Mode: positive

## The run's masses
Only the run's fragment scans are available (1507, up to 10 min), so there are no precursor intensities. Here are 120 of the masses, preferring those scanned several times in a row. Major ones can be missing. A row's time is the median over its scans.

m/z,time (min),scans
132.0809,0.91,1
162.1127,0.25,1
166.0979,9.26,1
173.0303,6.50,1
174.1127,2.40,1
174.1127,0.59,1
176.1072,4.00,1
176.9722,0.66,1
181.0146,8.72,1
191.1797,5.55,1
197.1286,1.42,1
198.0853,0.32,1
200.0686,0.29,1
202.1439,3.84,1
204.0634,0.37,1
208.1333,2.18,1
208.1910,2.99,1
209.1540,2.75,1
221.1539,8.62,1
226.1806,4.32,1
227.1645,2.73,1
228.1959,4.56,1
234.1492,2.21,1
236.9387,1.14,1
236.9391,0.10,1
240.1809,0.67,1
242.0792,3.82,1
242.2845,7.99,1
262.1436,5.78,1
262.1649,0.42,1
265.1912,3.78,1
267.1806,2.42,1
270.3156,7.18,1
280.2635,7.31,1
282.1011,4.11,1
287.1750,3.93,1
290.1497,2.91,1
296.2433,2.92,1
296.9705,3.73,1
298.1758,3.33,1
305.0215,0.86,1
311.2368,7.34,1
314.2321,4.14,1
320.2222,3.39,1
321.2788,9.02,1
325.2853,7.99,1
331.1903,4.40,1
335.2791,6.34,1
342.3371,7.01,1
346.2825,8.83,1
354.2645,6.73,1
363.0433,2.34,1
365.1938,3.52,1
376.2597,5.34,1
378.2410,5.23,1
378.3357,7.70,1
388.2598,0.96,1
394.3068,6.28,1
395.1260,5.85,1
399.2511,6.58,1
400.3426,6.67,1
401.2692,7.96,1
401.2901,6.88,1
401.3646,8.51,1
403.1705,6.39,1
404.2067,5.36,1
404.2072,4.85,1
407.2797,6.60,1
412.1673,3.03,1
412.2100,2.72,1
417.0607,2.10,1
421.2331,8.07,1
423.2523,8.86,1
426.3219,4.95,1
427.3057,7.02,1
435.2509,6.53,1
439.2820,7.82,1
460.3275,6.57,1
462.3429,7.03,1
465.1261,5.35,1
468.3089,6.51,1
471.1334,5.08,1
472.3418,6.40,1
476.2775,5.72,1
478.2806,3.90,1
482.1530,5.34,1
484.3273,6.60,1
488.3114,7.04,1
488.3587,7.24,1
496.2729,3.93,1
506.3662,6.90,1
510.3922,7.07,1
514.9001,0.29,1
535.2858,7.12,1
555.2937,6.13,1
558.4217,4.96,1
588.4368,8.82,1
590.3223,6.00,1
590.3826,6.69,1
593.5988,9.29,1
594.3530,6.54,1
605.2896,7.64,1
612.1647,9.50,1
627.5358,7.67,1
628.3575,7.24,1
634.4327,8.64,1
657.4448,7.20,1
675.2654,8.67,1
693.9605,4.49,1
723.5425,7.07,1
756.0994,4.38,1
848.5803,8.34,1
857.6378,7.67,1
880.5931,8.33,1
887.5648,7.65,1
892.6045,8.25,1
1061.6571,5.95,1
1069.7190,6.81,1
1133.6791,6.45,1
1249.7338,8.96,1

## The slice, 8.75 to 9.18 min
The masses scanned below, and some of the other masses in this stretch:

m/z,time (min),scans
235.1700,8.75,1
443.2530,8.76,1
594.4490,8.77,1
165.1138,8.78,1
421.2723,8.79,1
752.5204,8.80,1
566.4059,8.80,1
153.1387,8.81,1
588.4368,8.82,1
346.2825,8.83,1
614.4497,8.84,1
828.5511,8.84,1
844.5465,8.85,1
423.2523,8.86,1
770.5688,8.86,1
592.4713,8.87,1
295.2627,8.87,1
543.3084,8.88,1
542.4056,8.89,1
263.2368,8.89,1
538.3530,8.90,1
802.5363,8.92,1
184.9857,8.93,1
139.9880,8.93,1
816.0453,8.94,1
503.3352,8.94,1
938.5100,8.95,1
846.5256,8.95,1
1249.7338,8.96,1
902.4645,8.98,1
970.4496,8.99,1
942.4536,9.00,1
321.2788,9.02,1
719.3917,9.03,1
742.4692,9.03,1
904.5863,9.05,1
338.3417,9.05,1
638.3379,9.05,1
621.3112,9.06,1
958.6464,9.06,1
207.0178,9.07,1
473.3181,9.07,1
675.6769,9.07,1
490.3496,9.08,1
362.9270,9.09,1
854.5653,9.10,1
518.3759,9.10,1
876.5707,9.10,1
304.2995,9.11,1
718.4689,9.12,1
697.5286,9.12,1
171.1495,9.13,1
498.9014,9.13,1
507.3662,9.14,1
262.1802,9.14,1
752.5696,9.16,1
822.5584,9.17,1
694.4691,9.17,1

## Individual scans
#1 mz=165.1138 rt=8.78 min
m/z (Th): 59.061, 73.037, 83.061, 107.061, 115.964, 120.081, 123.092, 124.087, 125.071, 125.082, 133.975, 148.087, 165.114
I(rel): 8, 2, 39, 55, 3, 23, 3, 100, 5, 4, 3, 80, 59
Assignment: Ion formula C8H13N4+; adduct and structure open. Estimated probability 1.00.
Peak formulas, by exact mass:
  59.061 C2H7N2+
  83.061 C4H7N2+ (loss of C4H6N2)
  107.061 C6H7N2+ (loss of C2H6N2)
  124.087 C6H10N3+ (loss of C2H3N)
  125.082 C5H9N4+ (loss of C3H4)
  148.087 C8H10N3+ (loss of NH3)
  165.114 precursor

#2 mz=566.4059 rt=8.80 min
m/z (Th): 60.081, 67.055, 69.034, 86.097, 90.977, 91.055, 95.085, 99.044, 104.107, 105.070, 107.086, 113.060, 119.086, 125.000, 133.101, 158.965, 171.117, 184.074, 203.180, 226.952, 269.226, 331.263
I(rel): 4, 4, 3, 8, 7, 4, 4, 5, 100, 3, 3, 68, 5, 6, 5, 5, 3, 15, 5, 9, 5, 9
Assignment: Tentative formulas, best first: C32H56NO7+ 0.81. If C32H56NO7+: peaks explained: 331.263 C22H35O2+, 269.226 C20H29+, 203.180 C15H23+, 133.101 C10H13+, 119.086 C9H11+, 113.060 C6H9O2+, 104.107 C5H14NO+, 99.044 C5H7O2+, 95.085 C7H11+, 91.055 C7H7+, 86.097 C5H12N+, 67.055 C5H7+.

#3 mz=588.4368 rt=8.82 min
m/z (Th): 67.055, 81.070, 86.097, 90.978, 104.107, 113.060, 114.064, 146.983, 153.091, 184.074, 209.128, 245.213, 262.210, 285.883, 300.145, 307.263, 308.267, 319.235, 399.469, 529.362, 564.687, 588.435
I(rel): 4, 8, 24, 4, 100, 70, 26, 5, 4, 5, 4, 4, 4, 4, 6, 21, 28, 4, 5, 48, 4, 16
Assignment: Likely the lipid LPC O-22:0 (C30H64NO6P, [M+Na]+). This scan alone may not settle the call. Estimated probability 0.75.
Peak formulas, by exact mass:
  67.055 C5H7+
  81.070 C6H9+
  86.097 C5H12N+
  104.107 C5H14NO+
  113.060 C6H9O2+
  146.983 C2H5NaO4P+
  153.091 C9H13O2+
  307.263 C20H35O2+
  529.362 C27H55NaO6P+ (loss of C3H9N)
  588.435 precursor

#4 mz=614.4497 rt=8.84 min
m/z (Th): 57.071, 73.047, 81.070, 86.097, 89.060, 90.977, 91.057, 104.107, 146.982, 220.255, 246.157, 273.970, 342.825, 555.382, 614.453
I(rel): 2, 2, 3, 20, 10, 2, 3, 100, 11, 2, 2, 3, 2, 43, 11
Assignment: A weak lead: LPC O-24:1, C32H66NO6P, [M+Na]+. Estimated probability 0.60.
Peak formulas, by exact mass:
  86.097 C5H12N+
  104.107 C5H14NO+
  146.982 C2H5NaO4P+
  614.453 precursor

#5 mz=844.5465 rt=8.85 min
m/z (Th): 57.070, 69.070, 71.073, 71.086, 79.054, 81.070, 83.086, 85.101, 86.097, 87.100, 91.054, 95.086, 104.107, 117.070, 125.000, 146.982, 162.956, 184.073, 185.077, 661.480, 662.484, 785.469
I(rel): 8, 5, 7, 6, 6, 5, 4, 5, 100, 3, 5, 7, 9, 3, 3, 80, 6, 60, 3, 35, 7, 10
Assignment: Likely the lipid PC 38:6;O (C46H80NO9P, [M+Na]+). Estimated probability 0.77.
Peak formulas, by exact mass:
  57.070 C4H9+
  69.070 C5H9+
  71.086 C5H11+
  79.054 C6H7+
  81.070 C6H9+
  83.086 C6H11+
  85.101 C6H13+
  86.097 C5H12N+
  91.054 C7H7+
  95.086 C7H11+
  104.107 C5H14NO+
  146.982 C2H5NaO4P+

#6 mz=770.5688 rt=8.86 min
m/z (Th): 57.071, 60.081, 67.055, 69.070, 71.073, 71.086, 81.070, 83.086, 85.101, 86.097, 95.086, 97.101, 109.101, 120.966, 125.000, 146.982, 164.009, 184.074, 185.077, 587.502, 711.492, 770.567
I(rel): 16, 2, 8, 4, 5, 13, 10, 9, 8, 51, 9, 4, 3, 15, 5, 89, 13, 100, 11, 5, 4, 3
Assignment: Ion formula probably C43H81NO8P+.
Peak formulas, by exact mass:
  57.071 C4H9+
  67.055 C5H7+
  71.086 C5H11+
  81.070 C6H9+
  83.086 C6H11+
  85.101 C6H13+
  86.097 C5H12N+
  95.086 C7H11+
  125.000 C2H6O4P+
  184.074 C5H15NO4P+
  770.567 precursor

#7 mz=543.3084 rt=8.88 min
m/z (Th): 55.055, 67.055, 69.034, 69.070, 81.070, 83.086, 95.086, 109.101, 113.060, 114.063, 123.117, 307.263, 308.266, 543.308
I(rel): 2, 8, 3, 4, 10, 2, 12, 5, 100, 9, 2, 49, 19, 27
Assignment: Small ions: 113.060 C6H9O2+, 109.101 C8H13+, 95.086 C7H11+, 81.070 C6H9+, 67.055 C5H7+.

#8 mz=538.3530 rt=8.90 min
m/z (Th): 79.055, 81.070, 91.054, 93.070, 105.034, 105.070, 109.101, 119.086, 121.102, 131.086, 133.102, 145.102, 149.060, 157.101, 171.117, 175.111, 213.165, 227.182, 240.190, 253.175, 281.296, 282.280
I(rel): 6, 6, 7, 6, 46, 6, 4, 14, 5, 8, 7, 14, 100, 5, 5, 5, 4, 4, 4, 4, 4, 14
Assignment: Ion formula probably C33H48NO5+. Estimated probability 0.64.
Peak formulas, by exact mass:
  79.055 C6H7+
  81.070 C6H9+
  91.054 C7H7+
  93.070 C7H9+
  105.034 C7H5O+
  105.070 C8H9+
  119.086 C9H11+
  121.102 C9H13+
  131.086 C10H11+
  133.102 C10H13+
  145.102 C11H13+
  149.060 C9H9O2+
  157.101 C12H13+
  171.117 C13H15+
  175.111 C12H15O+
  213.165 C16H21+
  282.280 C18H36NO+

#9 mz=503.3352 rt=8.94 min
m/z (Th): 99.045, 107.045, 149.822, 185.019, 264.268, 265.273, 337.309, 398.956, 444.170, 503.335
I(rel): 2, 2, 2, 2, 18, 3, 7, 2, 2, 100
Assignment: Ion formula probably C28H48NaO6+. Another ion of the same compound would help confirm this.

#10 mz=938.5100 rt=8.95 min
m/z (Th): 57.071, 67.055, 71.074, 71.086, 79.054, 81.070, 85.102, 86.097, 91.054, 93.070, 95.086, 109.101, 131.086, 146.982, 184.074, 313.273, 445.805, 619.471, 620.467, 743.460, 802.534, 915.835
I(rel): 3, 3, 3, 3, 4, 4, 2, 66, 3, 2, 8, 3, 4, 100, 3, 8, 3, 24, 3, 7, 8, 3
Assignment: Small ions: 95.086 C7H11+, 86.097 C5H12N+.

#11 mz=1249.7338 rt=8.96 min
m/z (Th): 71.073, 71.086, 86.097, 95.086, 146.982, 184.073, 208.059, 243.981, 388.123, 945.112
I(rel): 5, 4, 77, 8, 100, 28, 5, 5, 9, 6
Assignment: Ion formula C60H110N2NaO23+; adduct and structure open. Another ion of the same compound would help confirm this. Estimated probability 0.92.
Peak formulas, by exact mass:
  86.097 C5H12N+
  95.086 C7H11+
  208.059 C8H11NNaO4+
  388.123 C14H23NNaO10+

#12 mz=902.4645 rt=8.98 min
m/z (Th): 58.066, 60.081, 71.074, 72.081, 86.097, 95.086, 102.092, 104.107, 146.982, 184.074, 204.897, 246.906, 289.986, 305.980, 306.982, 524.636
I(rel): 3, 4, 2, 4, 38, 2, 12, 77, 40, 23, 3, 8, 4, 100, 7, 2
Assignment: Small ions: 104.107 C5H14NO+, 102.092 C5H12NO+, 86.097 C5H12N+.

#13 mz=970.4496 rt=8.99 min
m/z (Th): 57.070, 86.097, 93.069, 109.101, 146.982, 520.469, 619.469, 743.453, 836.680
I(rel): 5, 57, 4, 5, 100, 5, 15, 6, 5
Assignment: Small ions: 109.101 C8H13+, 86.097 C5H12N+.

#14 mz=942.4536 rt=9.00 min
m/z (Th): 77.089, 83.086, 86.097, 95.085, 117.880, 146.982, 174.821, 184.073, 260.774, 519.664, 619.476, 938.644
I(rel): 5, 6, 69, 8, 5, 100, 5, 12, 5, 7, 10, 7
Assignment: Small ions: 95.085 C7H11+, 86.097 C5H12N+, 83.086 C6H11+.

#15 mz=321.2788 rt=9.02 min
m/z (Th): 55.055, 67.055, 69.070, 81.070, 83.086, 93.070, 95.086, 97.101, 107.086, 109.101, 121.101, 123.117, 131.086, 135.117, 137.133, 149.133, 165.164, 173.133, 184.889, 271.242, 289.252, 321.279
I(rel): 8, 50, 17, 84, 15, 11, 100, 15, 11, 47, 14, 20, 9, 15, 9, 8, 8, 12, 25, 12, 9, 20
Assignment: A weak lead: FA 20:2;O methyl ester, C21H38O3, [M+H-H2O]+. Estimated probability 0.84.
Peak formulas, by exact mass:
  55.055 C4H7+
  67.055 C5H7+
  69.070 C5H9+
  81.070 C6H9+
  83.086 C6H11+
  93.070 C7H9+
  95.086 C7H11+
  97.101 C7H13+
  107.086 C8H11+
  109.101 C8H13+
  121.101 C9H13+
  123.117 C9H15+
  131.086 C10H11+
  135.117 C10H15+
  137.133 C10H17+
  149.133 C11H17+
  165.164 C12H21+
  173.133 C13H17+
  271.242 C20H31+
  289.252 C20H33O+ (loss of CH4O)
  321.279 precursor

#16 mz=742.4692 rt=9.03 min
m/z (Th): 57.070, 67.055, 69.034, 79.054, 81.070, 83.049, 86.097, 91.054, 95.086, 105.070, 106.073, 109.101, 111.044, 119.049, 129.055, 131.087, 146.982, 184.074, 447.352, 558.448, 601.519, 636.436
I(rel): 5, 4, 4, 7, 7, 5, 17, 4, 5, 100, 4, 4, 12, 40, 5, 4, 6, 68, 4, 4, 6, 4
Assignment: Small ions: 111.044 C6H7O2+, 105.070 C8H9+, 86.097 C5H12N+, 81.070 C6H9+, 79.054 C6H7+, 57.070 C4H9+.

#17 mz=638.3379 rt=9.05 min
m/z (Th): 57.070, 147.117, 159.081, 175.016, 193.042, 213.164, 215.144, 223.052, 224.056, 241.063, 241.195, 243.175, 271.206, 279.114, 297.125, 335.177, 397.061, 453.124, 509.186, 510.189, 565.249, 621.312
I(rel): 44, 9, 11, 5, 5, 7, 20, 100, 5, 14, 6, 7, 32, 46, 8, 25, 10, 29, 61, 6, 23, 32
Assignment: Tentatively CC(C)(C)c1ccc(OP2OCC3(CO2)COP(=O)(Oc2ccc(C(C)(C)C)cc2C(C)(C)C)OC3)c(C(C)(C)C)c1 (C33H50O7P2, [M+NH4]+). Estimated probability 0.55.
Peak formulas, by exact mass:
  57.070 C4H9+
  147.117 C11H15+
  159.081 C11H11O+
  175.016 C6H8O4P+
  213.164 C16H21+
  215.144 C15H19O+
  223.052 C11H12O3P+
  241.063 C11H14O4P+
  241.195 C18H25+
  243.175 C17H23O+
  271.206 C19H27O+
  279.114 C15H20O3P+
  297.125 C15H22O4P+
  335.177 C19H28O3P+
  397.061 C17H19O7P2+
  453.124 C21H27O7P2+
  509.186 C25H35O7P2+
  565.249 C29H43O7P2+ (loss of C4H11N)
  621.312 C33H51O7P2+ (loss of NH3)
Chance of each structure for C33H50O7P2 [M+NH4]+:
  CC(C)(C)c1ccc(OP2OCC3(CO2)COP(=O)(Oc2ccc(C(C)(C)C)cc2C(C)(C)C)OC3)c(C(C)(C)C)c1: 55%
  other: 45%

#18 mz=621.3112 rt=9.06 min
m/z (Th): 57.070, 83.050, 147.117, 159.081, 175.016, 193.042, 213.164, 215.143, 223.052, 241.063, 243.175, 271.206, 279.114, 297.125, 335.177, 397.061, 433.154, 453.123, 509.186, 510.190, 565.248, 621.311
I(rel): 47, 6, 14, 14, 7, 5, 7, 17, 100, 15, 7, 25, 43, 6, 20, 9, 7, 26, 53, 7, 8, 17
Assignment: Appears at about the same time as scan 17, and the two masses fit one molecule, C33H50O7P2, as [M+NH4]+ there and [M+H]+ here. The ion is then C33H51O7P2+.
Peak formulas, by exact mass:
  57.070 C4H9+
  83.050 C5H7O+
  147.117 C11H15+
  159.081 C11H11O+
  175.016 C6H8O4P+
  213.164 C16H21+
  215.143 C15H19O+
  223.052 C11H12O3P+
  241.063 C11H14O4P+
  243.175 C17H23O+
  271.206 C19H27O+
  279.114 C15H20O3P+
  297.125 C15H22O4P+
  335.177 C19H28O3P+
  453.123 C21H27O7P2+
  509.186 C25H35O7P2+
  621.311 precursor

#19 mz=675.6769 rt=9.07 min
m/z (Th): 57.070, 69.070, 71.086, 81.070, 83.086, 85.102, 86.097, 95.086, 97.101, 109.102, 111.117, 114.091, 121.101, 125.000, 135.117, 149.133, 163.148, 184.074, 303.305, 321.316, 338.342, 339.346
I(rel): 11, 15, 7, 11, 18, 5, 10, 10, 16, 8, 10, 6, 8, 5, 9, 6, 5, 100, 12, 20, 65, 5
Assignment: Possibly a dimer of the ion at 338.342. Small ions: 149.133 C11H17+, 135.117 C10H15+, 121.101 C9H13+, 114.091 C6H12NO+, 111.117 C8H15+, 109.102 C8H13+, 97.101 C7H13+, 95.086 C7H11+, 86.097 C5H12N+, 83.086 C6H11+, 81.070 C6H9+, 71.086 C5H11+, 69.070 C5H9+, 57.070 C4H9+.

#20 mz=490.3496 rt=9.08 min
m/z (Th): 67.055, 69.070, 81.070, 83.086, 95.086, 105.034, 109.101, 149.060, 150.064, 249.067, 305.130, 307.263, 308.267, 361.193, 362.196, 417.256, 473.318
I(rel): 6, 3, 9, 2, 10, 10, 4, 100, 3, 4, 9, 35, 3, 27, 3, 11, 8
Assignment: Small ions: 95.086 C7H11+, 81.070 C6H9+, 67.055 C5H7+.

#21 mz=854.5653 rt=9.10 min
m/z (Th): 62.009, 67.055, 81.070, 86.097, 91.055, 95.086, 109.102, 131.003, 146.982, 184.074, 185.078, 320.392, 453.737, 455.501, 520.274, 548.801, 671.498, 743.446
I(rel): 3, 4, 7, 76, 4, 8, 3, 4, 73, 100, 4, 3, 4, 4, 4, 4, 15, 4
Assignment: Ion formula probably C48H82NNaO8P+. Estimated probability 0.81.
Peak formulas, by exact mass:
  67.055 C5H7+
  81.070 C6H9+
  86.097 C5H12N+
  95.086 C7H11+
  146.982 C2H5NaO4P+

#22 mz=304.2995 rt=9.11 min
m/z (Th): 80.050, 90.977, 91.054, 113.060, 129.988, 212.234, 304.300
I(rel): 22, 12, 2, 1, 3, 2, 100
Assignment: [M]+ of C21H38N: Cetylpyridinium, CCCCCCCCCCCCCCCC[n+]1ccccc1, or an isomer much like it. Estimated probability 0.91.
Peak formulas, by exact mass:
  80.050 C5H6N+
  91.054 C7H7+
  304.300 precursor

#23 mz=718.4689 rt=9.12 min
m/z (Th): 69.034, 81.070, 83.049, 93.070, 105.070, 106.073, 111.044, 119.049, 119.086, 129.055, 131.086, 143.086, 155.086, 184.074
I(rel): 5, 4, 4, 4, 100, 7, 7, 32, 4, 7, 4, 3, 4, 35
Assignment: Small ions: 129.055 C6H9O3+, 111.044 C6H7O2+, 105.070 C8H9+, 69.034 C4H5O+. Tentative formulas, best first: C44H64NO7+ 0.40.

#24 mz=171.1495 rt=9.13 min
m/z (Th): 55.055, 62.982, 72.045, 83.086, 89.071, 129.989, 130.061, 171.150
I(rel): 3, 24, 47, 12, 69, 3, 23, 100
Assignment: C9H19N2O+; most likely C9H18N2O as [M+H]+. No structure assigned. Estimated probability 0.96.
Peak formulas, by exact mass:
  72.045 C3H6NO+ (loss of C6H13N)
  83.086 C6H11+ (loss of C3H8N2O)
  89.071 C3H9N2O+ (loss of C6H10)
  171.150 precursor
Chance of each structure for C9H18N2O [M+H]+:
  3-Cyclohexyl-1,1-dimethylurea, CN(C)C(=O)NC1CCCCC1: 16%
  other: 84%

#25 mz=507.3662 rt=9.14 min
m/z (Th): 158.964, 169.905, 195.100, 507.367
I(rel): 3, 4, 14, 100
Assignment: Ion formula probably C28H52NaO6+. Estimated probability 0.90.
Peak formulas, by exact mass:
  195.100 C9H16NaO3+
  507.367 precursor

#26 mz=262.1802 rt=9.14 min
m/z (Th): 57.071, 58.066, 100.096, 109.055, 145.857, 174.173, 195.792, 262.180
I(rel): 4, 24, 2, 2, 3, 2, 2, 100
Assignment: Ion formula C16H24NO2+; adduct and structure open. Estimated probability 0.94.
Peak formulas, by exact mass:
  57.071 C4H9+
  58.066 C3H8N+
  262.180 precursor
Chance of each structure for C16H25NO3 [M+H-H2O]+:
  Axomadol, COc1cccc(C2(O)CC(O)CCC2CN(C)C)c1: 22%
  other: 78%

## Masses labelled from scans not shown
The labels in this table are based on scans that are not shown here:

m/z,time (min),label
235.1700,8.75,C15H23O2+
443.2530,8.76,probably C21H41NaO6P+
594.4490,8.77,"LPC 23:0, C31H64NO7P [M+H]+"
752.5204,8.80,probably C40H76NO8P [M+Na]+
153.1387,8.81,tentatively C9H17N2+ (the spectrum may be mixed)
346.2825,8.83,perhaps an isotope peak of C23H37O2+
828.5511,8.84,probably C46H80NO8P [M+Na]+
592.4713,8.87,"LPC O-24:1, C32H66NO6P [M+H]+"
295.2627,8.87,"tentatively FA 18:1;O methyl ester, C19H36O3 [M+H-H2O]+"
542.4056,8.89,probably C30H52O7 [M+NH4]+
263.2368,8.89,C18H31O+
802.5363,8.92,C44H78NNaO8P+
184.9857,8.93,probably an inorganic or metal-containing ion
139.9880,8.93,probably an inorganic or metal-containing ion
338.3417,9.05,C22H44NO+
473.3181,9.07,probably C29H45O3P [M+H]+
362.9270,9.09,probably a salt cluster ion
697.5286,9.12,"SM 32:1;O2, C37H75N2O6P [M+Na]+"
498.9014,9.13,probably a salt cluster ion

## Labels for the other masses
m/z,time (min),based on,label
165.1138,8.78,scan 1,C8H13N4+
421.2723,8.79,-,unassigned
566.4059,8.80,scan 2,unassigned
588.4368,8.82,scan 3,"likely LPC O-22:0, C30H64NO6P [M+Na]+"
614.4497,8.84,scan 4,"tentatively LPC O-24:1, C32H66NO6P [M+Na]+"
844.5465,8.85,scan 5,"likely PC 38:6;O, C46H80NO9P [M+Na]+"
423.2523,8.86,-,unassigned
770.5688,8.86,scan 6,tentatively C43H81NO8P+
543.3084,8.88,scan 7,unassigned
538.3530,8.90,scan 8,tentatively C33H48NO5+
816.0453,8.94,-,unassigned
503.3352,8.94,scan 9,tentatively C28H48NaO6+
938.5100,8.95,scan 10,unassigned
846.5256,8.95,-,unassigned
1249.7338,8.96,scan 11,probably C60H110N2NaO23+
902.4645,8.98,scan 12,unassigned
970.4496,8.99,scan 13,unassigned
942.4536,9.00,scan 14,unassigned
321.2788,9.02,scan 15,"tentatively FA 20:2;O methyl ester, C21H38O3 [M+H-H2O]+"
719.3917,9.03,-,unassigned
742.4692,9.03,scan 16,unassigned
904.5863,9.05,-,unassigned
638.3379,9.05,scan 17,"tentatively CC(C)(C)c1ccc(OP2OCC3(CO2)COP(=O)(Oc2ccc(C(C)(C)C)cc2C(C)(C)C)OC3)c(C(C)(C)C)c1, C33H50O7P2 [M+NH4]+, usually a lab contaminant"
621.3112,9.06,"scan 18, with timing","probably [M+H]+ of the molecule that gives 638.3379 (C33H50O7P2), usually a lab contaminant"
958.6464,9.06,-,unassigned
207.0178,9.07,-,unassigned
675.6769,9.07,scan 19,unassigned
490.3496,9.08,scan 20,unassigned
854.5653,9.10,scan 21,tentatively C48H82NNaO8P+
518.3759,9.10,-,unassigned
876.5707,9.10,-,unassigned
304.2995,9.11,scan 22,"Cetylpyridinium or an isomer, C21H38N [M]+, usually a lab contaminant"
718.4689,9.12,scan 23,unassigned
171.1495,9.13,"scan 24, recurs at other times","probably C9H18N2O [M+H]+ (perhaps background, or a peak's tail)"
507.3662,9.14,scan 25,tentatively C28H52NaO6+
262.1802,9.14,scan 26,C16H24NO2+
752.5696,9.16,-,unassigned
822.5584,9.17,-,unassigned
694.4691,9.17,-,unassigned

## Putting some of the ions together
- At 9.05 min, 2 masses probably come from one molecule, tentatively CC(C)(C)c1ccc(OP2OCC3(CO2)COP(=O)(Oc2ccc(C(C)(C)C)cc2C(C)(C)C)OC3)c(C(C)(C)C)c1 (C33H50O7P2), usually a lab contaminant: 638.3379 [M+NH4]+ and 621.3112 [M+H]+.